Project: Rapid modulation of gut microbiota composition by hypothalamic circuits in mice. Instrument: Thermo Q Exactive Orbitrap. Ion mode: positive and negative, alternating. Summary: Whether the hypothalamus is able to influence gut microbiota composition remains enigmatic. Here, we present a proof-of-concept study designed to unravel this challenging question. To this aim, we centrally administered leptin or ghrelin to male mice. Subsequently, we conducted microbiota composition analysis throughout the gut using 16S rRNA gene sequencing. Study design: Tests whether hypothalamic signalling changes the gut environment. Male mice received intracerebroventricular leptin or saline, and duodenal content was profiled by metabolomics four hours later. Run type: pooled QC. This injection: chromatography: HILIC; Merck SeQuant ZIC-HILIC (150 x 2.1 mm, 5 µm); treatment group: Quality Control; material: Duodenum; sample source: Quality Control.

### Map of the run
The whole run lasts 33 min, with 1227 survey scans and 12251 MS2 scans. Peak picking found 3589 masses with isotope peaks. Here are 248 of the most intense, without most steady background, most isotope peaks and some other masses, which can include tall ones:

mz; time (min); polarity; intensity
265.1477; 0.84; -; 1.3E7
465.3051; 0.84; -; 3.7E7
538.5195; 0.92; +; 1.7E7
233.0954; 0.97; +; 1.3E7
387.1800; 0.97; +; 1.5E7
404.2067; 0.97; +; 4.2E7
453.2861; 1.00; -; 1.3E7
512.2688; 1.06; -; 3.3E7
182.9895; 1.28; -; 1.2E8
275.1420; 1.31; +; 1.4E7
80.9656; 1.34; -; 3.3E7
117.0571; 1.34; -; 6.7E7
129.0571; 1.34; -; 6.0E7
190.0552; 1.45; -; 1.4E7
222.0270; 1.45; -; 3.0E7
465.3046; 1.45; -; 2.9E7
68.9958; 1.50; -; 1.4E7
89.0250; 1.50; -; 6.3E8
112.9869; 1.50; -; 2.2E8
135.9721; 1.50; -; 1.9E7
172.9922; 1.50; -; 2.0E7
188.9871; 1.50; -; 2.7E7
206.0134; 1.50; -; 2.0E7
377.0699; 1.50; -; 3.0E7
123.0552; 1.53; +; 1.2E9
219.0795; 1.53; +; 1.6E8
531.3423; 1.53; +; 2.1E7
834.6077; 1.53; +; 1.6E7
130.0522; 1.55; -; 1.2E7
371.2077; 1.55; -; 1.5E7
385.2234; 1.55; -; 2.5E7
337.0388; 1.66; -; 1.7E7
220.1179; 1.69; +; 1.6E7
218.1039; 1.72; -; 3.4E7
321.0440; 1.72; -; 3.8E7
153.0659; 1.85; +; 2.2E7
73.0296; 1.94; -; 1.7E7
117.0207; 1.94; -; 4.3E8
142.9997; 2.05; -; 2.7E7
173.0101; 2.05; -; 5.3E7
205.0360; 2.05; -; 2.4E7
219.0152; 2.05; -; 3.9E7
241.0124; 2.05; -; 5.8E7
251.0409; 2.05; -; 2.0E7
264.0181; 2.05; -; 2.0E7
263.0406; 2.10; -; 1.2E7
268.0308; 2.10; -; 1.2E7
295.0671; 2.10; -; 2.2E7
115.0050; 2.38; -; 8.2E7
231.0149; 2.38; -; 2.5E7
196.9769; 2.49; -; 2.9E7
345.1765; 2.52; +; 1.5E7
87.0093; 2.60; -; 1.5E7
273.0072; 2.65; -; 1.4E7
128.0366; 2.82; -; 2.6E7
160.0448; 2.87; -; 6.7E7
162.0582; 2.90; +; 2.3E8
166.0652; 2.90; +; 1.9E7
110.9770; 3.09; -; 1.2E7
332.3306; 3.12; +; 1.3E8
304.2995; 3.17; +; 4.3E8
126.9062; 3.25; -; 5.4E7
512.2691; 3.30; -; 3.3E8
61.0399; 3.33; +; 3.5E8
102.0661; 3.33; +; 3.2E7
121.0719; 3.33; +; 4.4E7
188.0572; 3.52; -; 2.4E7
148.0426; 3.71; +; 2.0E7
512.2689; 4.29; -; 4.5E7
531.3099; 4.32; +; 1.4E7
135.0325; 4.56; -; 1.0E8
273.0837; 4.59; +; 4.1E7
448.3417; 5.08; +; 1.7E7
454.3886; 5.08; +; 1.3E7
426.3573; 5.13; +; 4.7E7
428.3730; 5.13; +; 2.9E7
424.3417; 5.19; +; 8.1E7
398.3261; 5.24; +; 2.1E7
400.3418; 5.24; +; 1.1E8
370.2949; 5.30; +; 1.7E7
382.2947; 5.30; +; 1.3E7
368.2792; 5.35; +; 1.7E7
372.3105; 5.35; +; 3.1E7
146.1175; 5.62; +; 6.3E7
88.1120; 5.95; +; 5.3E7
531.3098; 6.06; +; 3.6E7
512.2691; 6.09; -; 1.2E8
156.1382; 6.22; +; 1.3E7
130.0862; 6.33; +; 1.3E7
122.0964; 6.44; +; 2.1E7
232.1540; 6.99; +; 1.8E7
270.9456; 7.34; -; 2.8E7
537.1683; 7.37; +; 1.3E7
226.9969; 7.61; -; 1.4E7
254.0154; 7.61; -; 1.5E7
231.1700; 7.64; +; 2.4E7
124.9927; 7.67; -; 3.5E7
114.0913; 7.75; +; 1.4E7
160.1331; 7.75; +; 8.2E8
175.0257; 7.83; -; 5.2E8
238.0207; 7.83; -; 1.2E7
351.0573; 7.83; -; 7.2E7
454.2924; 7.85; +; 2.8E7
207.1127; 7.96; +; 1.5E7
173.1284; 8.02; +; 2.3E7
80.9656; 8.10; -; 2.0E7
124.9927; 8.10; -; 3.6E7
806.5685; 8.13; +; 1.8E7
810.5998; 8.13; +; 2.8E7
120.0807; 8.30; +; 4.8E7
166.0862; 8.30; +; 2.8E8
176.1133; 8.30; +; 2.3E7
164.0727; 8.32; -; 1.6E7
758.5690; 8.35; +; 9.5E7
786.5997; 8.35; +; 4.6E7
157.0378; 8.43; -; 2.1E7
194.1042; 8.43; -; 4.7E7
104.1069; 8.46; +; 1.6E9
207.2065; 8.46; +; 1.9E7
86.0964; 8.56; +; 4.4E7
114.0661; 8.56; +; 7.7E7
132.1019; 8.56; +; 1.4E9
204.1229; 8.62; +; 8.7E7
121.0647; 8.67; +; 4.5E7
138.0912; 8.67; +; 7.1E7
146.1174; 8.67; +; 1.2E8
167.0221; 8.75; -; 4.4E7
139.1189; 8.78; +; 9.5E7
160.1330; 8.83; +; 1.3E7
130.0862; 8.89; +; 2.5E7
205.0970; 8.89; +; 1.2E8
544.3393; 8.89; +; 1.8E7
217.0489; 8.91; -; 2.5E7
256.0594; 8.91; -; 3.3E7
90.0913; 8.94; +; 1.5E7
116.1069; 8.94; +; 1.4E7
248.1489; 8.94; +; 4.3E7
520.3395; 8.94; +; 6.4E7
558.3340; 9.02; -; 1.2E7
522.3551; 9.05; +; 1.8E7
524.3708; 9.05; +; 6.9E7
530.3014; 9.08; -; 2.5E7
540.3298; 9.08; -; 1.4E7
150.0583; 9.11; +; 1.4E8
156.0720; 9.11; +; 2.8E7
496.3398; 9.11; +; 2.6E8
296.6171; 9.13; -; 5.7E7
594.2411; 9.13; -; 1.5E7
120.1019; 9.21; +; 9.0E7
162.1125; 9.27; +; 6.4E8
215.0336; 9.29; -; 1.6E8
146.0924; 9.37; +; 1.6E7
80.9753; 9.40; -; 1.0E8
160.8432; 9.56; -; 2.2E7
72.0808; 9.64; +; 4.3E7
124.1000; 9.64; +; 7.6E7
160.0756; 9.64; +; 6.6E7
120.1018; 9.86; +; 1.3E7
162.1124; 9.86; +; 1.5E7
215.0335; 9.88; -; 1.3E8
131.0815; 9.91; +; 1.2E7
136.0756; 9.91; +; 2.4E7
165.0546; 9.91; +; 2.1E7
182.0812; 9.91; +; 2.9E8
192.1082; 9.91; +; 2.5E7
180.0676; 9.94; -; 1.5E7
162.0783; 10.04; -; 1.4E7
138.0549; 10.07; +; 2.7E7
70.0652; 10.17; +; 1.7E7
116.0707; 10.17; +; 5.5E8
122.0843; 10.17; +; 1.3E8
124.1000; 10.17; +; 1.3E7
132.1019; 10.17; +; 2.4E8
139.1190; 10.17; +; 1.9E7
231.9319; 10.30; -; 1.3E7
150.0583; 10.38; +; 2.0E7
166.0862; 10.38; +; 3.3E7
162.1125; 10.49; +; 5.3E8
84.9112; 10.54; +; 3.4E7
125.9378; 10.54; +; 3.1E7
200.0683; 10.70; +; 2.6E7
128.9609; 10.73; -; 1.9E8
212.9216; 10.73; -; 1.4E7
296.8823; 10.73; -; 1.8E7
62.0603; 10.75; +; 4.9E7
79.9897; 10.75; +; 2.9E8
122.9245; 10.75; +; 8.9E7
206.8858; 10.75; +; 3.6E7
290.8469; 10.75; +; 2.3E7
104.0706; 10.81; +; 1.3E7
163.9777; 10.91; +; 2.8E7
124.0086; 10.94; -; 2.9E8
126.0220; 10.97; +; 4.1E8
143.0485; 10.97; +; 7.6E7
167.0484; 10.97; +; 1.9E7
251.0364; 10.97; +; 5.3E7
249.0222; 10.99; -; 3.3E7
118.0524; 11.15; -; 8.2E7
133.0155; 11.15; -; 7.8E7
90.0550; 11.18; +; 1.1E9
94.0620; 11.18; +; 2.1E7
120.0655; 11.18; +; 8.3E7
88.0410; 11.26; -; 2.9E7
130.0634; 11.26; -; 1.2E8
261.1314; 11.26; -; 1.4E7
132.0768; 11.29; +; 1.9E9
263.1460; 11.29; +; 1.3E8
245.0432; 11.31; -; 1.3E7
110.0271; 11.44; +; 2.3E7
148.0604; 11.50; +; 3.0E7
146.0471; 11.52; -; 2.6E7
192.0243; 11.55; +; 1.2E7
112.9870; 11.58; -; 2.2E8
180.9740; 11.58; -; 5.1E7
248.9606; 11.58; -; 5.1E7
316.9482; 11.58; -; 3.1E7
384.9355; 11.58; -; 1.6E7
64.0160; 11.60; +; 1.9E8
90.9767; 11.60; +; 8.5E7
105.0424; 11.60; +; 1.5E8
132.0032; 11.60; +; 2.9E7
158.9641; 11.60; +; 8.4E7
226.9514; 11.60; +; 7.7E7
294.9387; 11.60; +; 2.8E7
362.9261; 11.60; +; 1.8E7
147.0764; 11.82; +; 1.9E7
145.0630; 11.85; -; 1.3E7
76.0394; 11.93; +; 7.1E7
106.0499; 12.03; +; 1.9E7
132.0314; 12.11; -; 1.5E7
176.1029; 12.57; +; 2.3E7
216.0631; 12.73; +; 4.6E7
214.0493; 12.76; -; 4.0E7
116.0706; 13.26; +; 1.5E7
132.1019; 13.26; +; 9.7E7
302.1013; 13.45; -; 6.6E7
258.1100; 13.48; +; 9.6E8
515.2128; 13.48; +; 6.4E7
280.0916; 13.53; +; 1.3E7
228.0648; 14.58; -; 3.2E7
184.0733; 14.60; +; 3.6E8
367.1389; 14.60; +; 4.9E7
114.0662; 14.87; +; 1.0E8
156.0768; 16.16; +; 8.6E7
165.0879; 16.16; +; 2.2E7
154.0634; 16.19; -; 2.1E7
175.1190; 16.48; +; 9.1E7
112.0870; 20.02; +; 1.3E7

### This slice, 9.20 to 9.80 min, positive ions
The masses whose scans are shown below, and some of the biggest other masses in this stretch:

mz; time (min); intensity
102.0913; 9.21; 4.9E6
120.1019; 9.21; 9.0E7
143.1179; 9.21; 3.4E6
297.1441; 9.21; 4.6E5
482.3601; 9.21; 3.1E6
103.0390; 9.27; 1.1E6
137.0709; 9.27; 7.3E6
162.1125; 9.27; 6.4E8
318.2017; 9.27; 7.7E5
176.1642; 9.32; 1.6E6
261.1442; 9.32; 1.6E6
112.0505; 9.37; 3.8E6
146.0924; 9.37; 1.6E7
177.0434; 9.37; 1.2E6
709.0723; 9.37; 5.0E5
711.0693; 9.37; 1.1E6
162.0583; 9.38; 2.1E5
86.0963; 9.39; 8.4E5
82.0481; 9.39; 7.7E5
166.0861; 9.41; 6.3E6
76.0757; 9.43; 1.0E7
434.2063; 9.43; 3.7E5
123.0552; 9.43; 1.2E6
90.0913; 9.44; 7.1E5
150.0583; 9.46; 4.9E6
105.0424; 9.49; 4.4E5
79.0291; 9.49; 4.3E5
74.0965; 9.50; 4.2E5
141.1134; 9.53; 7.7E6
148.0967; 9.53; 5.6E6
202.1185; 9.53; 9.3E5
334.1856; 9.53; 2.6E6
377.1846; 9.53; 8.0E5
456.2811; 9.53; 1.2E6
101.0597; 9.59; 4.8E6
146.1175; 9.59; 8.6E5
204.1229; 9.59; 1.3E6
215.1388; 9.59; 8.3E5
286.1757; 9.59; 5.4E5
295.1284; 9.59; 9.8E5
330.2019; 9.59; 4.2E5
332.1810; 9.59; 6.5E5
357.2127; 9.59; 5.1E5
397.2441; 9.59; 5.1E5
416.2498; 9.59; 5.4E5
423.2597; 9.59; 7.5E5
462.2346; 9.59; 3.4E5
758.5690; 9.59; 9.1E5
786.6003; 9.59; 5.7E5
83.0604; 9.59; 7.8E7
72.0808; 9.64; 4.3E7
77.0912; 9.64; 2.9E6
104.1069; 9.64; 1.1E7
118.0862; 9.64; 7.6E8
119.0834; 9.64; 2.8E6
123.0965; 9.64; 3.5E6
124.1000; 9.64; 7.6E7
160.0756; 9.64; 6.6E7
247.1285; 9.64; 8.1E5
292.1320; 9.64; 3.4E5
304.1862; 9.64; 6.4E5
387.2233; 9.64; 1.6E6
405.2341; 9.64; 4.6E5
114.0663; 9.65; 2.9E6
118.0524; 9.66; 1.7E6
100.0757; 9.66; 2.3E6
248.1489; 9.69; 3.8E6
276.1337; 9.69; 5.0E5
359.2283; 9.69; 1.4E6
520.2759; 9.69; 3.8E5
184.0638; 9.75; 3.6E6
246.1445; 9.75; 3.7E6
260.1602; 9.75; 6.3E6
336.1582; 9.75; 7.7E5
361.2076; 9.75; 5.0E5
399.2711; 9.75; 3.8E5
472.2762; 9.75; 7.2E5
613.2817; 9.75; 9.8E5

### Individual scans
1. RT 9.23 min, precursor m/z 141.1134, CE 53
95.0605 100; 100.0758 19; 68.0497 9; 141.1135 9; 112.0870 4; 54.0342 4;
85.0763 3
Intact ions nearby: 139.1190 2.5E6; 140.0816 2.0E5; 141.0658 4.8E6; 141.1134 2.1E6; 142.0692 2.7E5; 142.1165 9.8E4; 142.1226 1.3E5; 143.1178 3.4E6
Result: Ion C6H13N4+, likely [M+H]+ of C6H12N4; structure open. (p = 0.98).
Candidates for C6H12N4 [M+H]+, with the chance of each:
Methenamine, C1N2CN3CN1CN(C2)C3 (49%)
1,3,5-triazatricyclo[3.3.1.03,7]nonan-7-amine, NC12CN3CN(CN1C3)C2 (12%)
1,2,3,4,5,6,7,8-octahydropyrazino[2,3-b]pyrazine, C1CNC2=C(N1)NCCN2 (4%)
something else (35%)
Peak formulas, by exact mass:
68.0497: C4H6N+ (C2H7N3 lost)
95.0605: C5H7N2+ (CH6N2 lost)
141.1135: C6H13N4+ precursor

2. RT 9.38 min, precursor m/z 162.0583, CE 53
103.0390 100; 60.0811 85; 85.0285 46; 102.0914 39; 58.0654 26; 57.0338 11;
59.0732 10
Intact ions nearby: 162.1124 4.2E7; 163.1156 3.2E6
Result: Best ion formula, uncertain: C6H12NO2S+. The call may need more than this one scan. (p = 0.80) The spectrum may be mixed.
Candidates for C6H11NO2S [M+H]+, with the chance of each:
2-ethyl-1,3-thiazolidine-4-carboxylic acid, CCC1NC(C(=O)O)CS1 (21%)
CC1(C)NC(C(=O)O)CS1 (17%)
something else (62%)
Peak formulas, by exact mass:
57.0338: C3H5O+ (C3H7NOS lost)
58.0654: C3H8N+ (C3H4O2S lost)
60.0811: C3H10N+ (C3H2O2S lost)
85.0285: C4H5O2+ (C2H7NS lost)
102.0914: C5H12NO+ (COS lost)

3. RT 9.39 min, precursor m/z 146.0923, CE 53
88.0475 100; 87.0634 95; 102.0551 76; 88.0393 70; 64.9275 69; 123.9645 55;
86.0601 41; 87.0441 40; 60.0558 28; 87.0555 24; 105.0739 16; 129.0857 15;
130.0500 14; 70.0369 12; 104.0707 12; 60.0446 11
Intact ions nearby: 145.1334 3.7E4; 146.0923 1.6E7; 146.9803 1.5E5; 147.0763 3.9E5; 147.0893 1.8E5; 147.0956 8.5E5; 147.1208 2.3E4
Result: Ion C5H12N3O2+, likely [M+H]+ of C5H11N3O2; structure open. Some main peaks are unassigned, so the spectrum may be mixed.

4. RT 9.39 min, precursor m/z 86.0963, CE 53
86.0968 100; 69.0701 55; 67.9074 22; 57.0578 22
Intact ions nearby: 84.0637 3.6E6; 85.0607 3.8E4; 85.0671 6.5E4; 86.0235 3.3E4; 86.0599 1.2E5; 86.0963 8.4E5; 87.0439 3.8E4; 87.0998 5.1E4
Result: Ion C5H12N+, likely [M+H]+ of C5H11N; structure open. (p = 0.71).
Candidates for C5H11N [M+H]+, with the chance of each:
Piperidine, C1CCNCC1 (17%)
pent-1-en-2-amine, C=C(N)CCC (4%)
something else (79%)
Peak formulas, by exact mass:
69.0701: C5H9+ (NH3 lost)
86.0968: C5H12N+ precursor

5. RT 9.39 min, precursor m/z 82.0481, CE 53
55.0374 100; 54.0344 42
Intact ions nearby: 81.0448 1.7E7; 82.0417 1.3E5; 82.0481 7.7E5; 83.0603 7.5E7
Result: Composition C4H5N2+; not identified further. The selected precursor is its M+1 isotope peak.

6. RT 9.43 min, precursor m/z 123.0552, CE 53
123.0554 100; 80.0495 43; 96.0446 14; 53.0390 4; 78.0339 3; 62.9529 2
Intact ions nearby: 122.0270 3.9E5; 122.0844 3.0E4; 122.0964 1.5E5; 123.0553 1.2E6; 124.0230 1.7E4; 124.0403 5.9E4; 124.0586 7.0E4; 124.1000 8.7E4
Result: [M+H]+ of C6H6N2O; probably Nicotinamide, NC(=O)c1cccnc1 or a near isomer. (p = 0.72). Likely class: Pyridines and derivatives.
Candidates for C6H6N2O [M+H]+, with the chance of each:
Nicotinamide, NC(=O)c1cccnc1 (46%)
something else (54%)
Peak formulas, by exact mass:
53.0390: C4H5+ (C2H2N2O lost)
78.0339: C5H4N+ (CH3NO lost)
80.0495: C5H6N+ (HNCO lost)
96.0446: C5H6NO+ (HCN lost)
123.0554: C6H7N2O+ precursor

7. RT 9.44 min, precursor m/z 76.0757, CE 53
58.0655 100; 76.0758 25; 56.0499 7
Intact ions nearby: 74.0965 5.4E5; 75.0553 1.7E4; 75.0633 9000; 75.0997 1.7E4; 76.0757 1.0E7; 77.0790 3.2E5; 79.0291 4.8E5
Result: Likely N-Methylethanolamine, CNCCO (C3H9NO, [M+H]+). (p = 0.74). Likely class: Organonitrogen compounds.
Candidates for C3H9NO [M+H]+, with the chance of each:
N-Methylethanolamine, CNCCO (74%)
Trimethylamine N-oxide, C[N+](C)(C)[O-] (4%)
something else (22%)
Peak formulas, by exact mass:
58.0655: C3H8N+ (H2O lost)
76.0758: C3H10NO+ precursor

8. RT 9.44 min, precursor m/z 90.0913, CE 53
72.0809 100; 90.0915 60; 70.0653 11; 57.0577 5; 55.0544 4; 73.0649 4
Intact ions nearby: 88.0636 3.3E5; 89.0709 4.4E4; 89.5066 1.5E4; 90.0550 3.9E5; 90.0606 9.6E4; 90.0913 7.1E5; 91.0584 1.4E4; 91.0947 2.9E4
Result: Likely Dimethylethanolamine, CN(C)CCO (C4H11NO, [M+H]+). (p = 0.77).
Candidates for C4H11NO [M+H]+, with the chance of each:
Dimethylethanolamine, CN(C)CCO (77%)
something else (23%)
Peak formulas, by exact mass:
72.0809: C4H10N+ (H2O lost)
90.0915: C4H12NO+ precursor

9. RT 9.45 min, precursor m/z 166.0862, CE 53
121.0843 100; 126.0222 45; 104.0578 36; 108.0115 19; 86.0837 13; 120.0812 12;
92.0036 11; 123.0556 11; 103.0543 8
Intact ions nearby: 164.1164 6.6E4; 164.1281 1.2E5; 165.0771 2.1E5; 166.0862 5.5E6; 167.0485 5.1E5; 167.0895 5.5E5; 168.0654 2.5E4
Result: Composition C9H12NO2+; not identified further. Some main peaks are unassigned, so the spectrum may be mixed.

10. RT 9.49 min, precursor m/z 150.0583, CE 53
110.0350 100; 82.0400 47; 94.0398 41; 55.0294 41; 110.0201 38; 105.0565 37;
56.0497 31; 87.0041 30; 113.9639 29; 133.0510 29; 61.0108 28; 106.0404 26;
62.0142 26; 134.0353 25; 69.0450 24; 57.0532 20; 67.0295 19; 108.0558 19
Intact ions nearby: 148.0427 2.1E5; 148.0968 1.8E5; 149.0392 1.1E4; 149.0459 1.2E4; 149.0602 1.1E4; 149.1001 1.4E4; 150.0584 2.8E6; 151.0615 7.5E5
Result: Small ions: 56.0497 C3H6N+. No confident formula. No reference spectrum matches.

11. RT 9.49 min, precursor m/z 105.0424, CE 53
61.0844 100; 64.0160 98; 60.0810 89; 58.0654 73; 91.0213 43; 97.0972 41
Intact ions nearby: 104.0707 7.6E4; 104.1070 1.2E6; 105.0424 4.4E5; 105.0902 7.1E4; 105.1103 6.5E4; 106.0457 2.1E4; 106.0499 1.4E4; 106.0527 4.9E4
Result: Composition C4H6N2Na+; not identified further. This ion alone may not settle the call.

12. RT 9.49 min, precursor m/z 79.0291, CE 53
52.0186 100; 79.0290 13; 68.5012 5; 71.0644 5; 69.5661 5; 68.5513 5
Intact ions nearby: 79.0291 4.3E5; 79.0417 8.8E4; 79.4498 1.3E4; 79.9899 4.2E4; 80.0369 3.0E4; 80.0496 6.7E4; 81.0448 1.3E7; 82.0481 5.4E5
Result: Ion C4H3N2+, likely [M+H]+ of C4H2N2; structure open. A better scan would help confirm this. (p = 0.78).
Peak formulas, by exact mass:
52.0186: C3H2N+ (HCN lost)
79.0290: C4H3N2+ precursor

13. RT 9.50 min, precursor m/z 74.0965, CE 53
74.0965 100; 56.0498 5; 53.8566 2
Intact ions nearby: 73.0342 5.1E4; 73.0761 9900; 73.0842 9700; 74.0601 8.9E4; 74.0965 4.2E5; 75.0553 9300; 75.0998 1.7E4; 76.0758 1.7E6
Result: Composition C4H12N+; not identified further. A better scan would help confirm this.

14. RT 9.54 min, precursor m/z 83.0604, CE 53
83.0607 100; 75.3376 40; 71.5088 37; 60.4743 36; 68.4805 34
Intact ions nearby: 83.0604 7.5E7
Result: Composition C4H7N2+; not identified further. A better scan would help confirm this. Some main peaks are unassigned, so the spectrum may be mixed.

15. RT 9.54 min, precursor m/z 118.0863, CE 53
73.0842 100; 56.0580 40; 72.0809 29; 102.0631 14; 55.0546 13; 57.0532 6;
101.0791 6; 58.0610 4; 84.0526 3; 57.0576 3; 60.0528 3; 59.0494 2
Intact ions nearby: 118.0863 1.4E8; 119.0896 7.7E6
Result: Composition C5H12NO2+; not identified further. Some main peaks are unassigned, so the spectrum may be mixed.

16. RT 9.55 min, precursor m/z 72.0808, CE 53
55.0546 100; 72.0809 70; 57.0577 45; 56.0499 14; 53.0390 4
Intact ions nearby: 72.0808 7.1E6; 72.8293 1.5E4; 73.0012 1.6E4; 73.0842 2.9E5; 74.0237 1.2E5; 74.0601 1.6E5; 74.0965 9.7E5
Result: Appears at about the same time as scan 15, which has this ion among its fragments, so it may be a piece formed before the scan. Going by this scan only: Ion C4H10N+, likely [M+H]+ of C4H9N; structure open. (p = 0.91).
Candidates, with the chance of each:
Pyrrolidine, C1CCNC1 as [M+H]+ (24%)
1-amino-2-methylpropan-2-ol, CC(C)(O)CN as [M+H-H2O]+ (5%)
something else (71%)
Peak formulas, by exact mass:
55.0546: C4H7+ (NH3 lost)
56.0499: C3H6N+ (CH4 lost)
72.0809: C4H10N+ precursor

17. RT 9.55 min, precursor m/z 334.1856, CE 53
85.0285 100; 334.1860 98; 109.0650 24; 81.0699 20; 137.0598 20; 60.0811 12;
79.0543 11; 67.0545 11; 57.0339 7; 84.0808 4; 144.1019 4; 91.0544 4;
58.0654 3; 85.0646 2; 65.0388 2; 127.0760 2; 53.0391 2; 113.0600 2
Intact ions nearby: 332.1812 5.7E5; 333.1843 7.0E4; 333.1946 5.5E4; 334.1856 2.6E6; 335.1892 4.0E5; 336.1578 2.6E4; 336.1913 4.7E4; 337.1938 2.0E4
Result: Composition C15H28NO7+; not identified further. (p = 1.00). Likely class: Fatty Acyls.
Peak formulas, by exact mass:
57.0339: C3H5O+
60.0811: C3H10N+
67.0545: C5H7+
79.0543: C6H7+
81.0699: C6H9+
84.0808: C5H10N+
85.0285: C4H5O2+
109.0650: C7H9O+
137.0598: C8H9O2+
334.1860: C15H28NO7+ precursor

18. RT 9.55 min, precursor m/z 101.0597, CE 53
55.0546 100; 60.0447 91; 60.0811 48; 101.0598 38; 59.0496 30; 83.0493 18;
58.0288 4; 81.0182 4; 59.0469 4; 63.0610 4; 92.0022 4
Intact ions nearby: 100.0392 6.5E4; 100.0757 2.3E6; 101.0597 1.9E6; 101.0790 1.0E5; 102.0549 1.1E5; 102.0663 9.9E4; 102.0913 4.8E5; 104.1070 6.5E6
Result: Ion C5H9O2+, likely [M+H]+ of C5H8O2; structure open. (p = 0.98).
Candidates for C5H8O2 [M+H]+, with the chance of each:
5-valerolactone, O=C1CCCCO1 (38%)
4-pentenoic acid, C=CCCC(=O)O (12%)
Gamma-Valerolactone, CC1CCC(=O)O1 (7%)
something else (43%)
Peak formulas, by exact mass:
55.0546: C4H7+ (CH2O2 lost)
59.0496: C3H7O+ (C2H2O lost)
83.0493: C5H7O+ (H2O lost)
101.0598: C5H9O2+ precursor

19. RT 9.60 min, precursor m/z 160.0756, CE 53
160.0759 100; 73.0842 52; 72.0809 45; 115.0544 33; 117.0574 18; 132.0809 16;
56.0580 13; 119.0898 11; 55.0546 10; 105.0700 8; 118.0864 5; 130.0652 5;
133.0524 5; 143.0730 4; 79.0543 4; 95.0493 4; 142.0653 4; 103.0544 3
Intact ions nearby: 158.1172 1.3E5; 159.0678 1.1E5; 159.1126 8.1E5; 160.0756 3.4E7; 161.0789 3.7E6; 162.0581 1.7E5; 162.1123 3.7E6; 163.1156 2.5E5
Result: Ion C10H10NO+, likely [M+H]+ of C10H9NO; structure open.

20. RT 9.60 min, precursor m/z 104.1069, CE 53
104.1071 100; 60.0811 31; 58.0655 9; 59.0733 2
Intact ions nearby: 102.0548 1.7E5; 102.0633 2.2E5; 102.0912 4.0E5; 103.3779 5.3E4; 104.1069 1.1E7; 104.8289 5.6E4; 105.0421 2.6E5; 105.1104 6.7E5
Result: Tentatively Choline, C[N+](C)(C)CCO (C5H14NO, [M]+). (p = 0.66). Likely class: Organonitrogen compounds.
Candidates for C5H14NO [M]+, with the chance of each:
Choline, C[N+](C)(C)CCO (66%)
something else (34%)
Peak formulas, by exact mass:
58.0655: C3H8N+ (C2H6O lost)
60.0811: C3H10N+ (C2H4O lost)
104.1071: C5H14NO+ precursor

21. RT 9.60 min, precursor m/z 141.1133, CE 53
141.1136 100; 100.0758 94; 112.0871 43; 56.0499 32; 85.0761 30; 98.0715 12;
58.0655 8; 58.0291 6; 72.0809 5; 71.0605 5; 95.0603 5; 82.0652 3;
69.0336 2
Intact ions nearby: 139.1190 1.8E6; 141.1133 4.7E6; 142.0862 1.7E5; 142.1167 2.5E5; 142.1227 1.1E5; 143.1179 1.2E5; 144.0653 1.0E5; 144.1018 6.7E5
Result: Composition C6H13N4+; not identified further. (p = 0.99). Likely class: Diazinanes.
Peak formulas, by exact mass:
56.0499: C3H6N+ (C3H7N3 lost)
58.0655: C3H8N+ (C3H5N3 lost)
71.0605: C3H7N2+ (C3H6N2 lost)
72.0809: C4H10N+ (C2H3N3 lost)
85.0761: C4H9N2+ (C2H4N2 lost)
95.0603: C5H7N2+ (CH6N2 lost)
98.0715: C4H8N3+ (C2H5N lost)
112.0871: C5H10N3+ (CH3N lost)
141.1136: C6H13N4+ precursor

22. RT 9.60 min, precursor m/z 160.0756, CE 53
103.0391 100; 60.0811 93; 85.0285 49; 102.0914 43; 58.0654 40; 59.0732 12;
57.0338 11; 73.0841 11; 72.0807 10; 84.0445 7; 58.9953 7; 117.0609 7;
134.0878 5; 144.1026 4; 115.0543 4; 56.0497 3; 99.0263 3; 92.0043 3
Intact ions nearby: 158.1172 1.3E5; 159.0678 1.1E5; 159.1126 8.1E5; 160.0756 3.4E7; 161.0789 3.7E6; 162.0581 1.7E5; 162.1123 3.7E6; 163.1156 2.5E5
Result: Composition C10H10NO+; not identified further. A better scan would help confirm this. Some main peaks are unassigned, so the spectrum may be mixed.

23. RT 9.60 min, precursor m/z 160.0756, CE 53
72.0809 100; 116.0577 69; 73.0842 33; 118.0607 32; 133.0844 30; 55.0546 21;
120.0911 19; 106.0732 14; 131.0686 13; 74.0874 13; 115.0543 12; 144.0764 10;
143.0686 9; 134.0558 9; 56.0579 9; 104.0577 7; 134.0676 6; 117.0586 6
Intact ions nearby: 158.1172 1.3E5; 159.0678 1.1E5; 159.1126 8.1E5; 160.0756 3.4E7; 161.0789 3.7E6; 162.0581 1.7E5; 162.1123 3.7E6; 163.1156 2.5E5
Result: Composition C10H10NO+; not identified further. A better scan would help confirm this. Some main peaks are unassigned, so the spectrum may be mixed.

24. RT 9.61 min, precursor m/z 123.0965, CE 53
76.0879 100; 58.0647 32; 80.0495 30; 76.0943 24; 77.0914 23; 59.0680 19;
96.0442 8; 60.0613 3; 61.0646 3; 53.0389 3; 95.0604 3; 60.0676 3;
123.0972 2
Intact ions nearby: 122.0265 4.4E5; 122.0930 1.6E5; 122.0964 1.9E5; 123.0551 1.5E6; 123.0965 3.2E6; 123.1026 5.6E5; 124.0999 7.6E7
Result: No confident formula. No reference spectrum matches.

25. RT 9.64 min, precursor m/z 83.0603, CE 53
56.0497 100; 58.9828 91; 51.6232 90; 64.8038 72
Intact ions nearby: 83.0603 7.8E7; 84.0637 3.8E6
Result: Composition C4H7N2+; not identified further. A better scan would help confirm this. Some main peaks are unassigned, so the spectrum may be mixed.

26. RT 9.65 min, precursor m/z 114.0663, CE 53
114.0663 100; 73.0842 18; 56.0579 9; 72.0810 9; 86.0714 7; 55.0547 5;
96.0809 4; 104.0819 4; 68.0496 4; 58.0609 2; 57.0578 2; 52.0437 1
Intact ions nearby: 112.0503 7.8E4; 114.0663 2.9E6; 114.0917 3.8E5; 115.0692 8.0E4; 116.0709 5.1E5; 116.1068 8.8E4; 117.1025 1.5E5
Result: Composition C4H8N3O+; not identified further.

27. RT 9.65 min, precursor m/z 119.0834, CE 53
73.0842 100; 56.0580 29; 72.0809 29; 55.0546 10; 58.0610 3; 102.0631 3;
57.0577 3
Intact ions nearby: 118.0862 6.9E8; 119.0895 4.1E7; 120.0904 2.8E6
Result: Small ions: 72.0809 C4H10N+, 55.0546 C4H7+. No confident formula. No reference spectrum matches. The spectrum may be mixed.

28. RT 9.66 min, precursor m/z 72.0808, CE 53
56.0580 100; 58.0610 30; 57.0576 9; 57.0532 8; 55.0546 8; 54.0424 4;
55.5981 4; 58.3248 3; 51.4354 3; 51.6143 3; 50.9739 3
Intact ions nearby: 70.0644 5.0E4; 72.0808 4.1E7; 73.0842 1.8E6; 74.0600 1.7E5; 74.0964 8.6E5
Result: Appears at about the same time as scan 15, whose fragments include this mass, so it may be a piece broken off in the ion source. From this scan alone: Composition C4H10N+; not identified further. Possibly formed in the source. Some main peaks are unassigned, so the spectrum may be mixed.

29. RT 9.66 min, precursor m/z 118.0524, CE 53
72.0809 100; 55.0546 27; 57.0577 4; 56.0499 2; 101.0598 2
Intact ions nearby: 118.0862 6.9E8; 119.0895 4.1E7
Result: Small ions: 55.0546 C4H7+. No confident formula. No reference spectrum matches. The spectrum may be mixed.

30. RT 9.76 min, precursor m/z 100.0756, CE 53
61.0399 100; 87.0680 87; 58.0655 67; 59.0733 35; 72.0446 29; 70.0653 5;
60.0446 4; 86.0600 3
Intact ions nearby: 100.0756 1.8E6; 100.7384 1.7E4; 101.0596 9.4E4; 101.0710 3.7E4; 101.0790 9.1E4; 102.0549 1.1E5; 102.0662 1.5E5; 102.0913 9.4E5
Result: Composition C5H10NO+; not identified further. Possibly formed in the source. (p = 0.99).
Peak formulas, by exact mass:
58.0655: C3H8N+ (C2H2O lost)
70.0653: C4H8N+ (CH2O lost)
72.0446: C3H6NO+ (C2H4 lost)

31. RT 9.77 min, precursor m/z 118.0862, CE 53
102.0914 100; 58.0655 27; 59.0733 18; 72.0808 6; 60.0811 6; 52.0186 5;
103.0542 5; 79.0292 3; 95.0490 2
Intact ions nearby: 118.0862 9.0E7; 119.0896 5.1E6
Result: Composition C5H12NO2+; not identified further.

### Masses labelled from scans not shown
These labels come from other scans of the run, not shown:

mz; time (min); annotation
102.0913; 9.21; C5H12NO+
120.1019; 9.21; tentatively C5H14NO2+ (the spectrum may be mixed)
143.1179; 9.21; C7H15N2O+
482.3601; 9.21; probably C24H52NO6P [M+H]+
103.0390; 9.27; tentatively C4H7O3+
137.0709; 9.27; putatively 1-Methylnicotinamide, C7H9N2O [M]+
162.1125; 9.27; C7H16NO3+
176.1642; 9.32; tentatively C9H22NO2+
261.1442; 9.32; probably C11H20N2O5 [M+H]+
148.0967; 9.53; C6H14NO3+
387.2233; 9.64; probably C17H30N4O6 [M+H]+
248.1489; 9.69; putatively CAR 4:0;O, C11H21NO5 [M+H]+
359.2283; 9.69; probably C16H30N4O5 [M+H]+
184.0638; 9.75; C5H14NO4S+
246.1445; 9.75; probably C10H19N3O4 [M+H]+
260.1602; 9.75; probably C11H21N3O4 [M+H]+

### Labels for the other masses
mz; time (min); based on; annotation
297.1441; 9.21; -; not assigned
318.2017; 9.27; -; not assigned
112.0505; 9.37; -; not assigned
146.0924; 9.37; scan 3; probably C5H11N3O2 [M+H]+ (the spectrum may be mixed)
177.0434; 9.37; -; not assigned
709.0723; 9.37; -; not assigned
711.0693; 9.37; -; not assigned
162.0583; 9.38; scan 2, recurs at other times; tentatively C6H12NO2S+ (the spectrum may be mixed) (perhaps background, or a peak's tail)
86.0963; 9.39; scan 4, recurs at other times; probably C5H11N [M+H]+ (perhaps background, or a peak's tail)
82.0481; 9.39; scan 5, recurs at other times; perhaps an isotope peak of C4H5N2+ (perhaps background, or a peak's tail)
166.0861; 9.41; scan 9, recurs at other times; probably C9H12NO2+ (the spectrum may be mixed) (perhaps background, or a peak's tail)
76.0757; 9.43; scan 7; likely N-Methylethanolamine, C3H9NO [M+H]+
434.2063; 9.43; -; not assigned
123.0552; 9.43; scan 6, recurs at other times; likely Nicotinamide or an isomer, C6H6N2O [M+H]+ (perhaps background, or a peak's tail)
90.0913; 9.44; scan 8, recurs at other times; likely Dimethylethanolamine, C4H11NO [M+H]+ (perhaps background, or a peak's tail)
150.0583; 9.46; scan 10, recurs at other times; not assigned (perhaps background, or a peak's tail)
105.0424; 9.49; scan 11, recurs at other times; probably C4H6N2Na+ (perhaps background, or a peak's tail)
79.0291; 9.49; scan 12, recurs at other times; probably C4H2N2 [M+H]+ (perhaps background, or a peak's tail)
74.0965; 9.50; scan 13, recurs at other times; probably C4H12N+ (perhaps background, or a peak's tail)
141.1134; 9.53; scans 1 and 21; probably C6H12N4 [M+H]+
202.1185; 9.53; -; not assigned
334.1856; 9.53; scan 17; C15H28NO7+
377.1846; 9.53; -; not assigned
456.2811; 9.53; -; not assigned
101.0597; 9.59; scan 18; probably C5H8O2 [M+H]+
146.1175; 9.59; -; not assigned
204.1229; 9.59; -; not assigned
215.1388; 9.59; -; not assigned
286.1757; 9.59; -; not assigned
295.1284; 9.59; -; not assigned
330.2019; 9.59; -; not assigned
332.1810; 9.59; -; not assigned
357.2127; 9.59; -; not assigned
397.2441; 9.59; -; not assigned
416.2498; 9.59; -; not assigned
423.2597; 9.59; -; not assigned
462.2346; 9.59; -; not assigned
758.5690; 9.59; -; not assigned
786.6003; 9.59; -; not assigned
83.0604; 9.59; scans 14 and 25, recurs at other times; probably C4H7N2+ (the spectrum may be mixed) (perhaps background, or a peak's tail)
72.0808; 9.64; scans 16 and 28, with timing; C4H10N+, probably an in-source fragment of the molecule that gives 118.0862 (C5H12NO2+)
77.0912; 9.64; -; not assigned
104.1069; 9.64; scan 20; tentatively Choline, C5H14NO [M]+
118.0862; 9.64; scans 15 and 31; probably C5H12NO2+ (the spectrum may be mixed)
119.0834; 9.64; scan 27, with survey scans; probably an isotope peak of 118.0862
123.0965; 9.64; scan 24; not assigned
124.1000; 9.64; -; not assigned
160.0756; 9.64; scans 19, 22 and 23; probably C10H9NO [M+H]+
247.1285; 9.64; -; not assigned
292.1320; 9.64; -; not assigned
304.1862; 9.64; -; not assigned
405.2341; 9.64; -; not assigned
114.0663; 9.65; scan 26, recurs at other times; probably C4H8N3O+ (perhaps background, or a peak's tail)
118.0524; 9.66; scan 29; not assigned
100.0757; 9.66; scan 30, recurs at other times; C5H10NO+ (perhaps background, or a peak's tail)
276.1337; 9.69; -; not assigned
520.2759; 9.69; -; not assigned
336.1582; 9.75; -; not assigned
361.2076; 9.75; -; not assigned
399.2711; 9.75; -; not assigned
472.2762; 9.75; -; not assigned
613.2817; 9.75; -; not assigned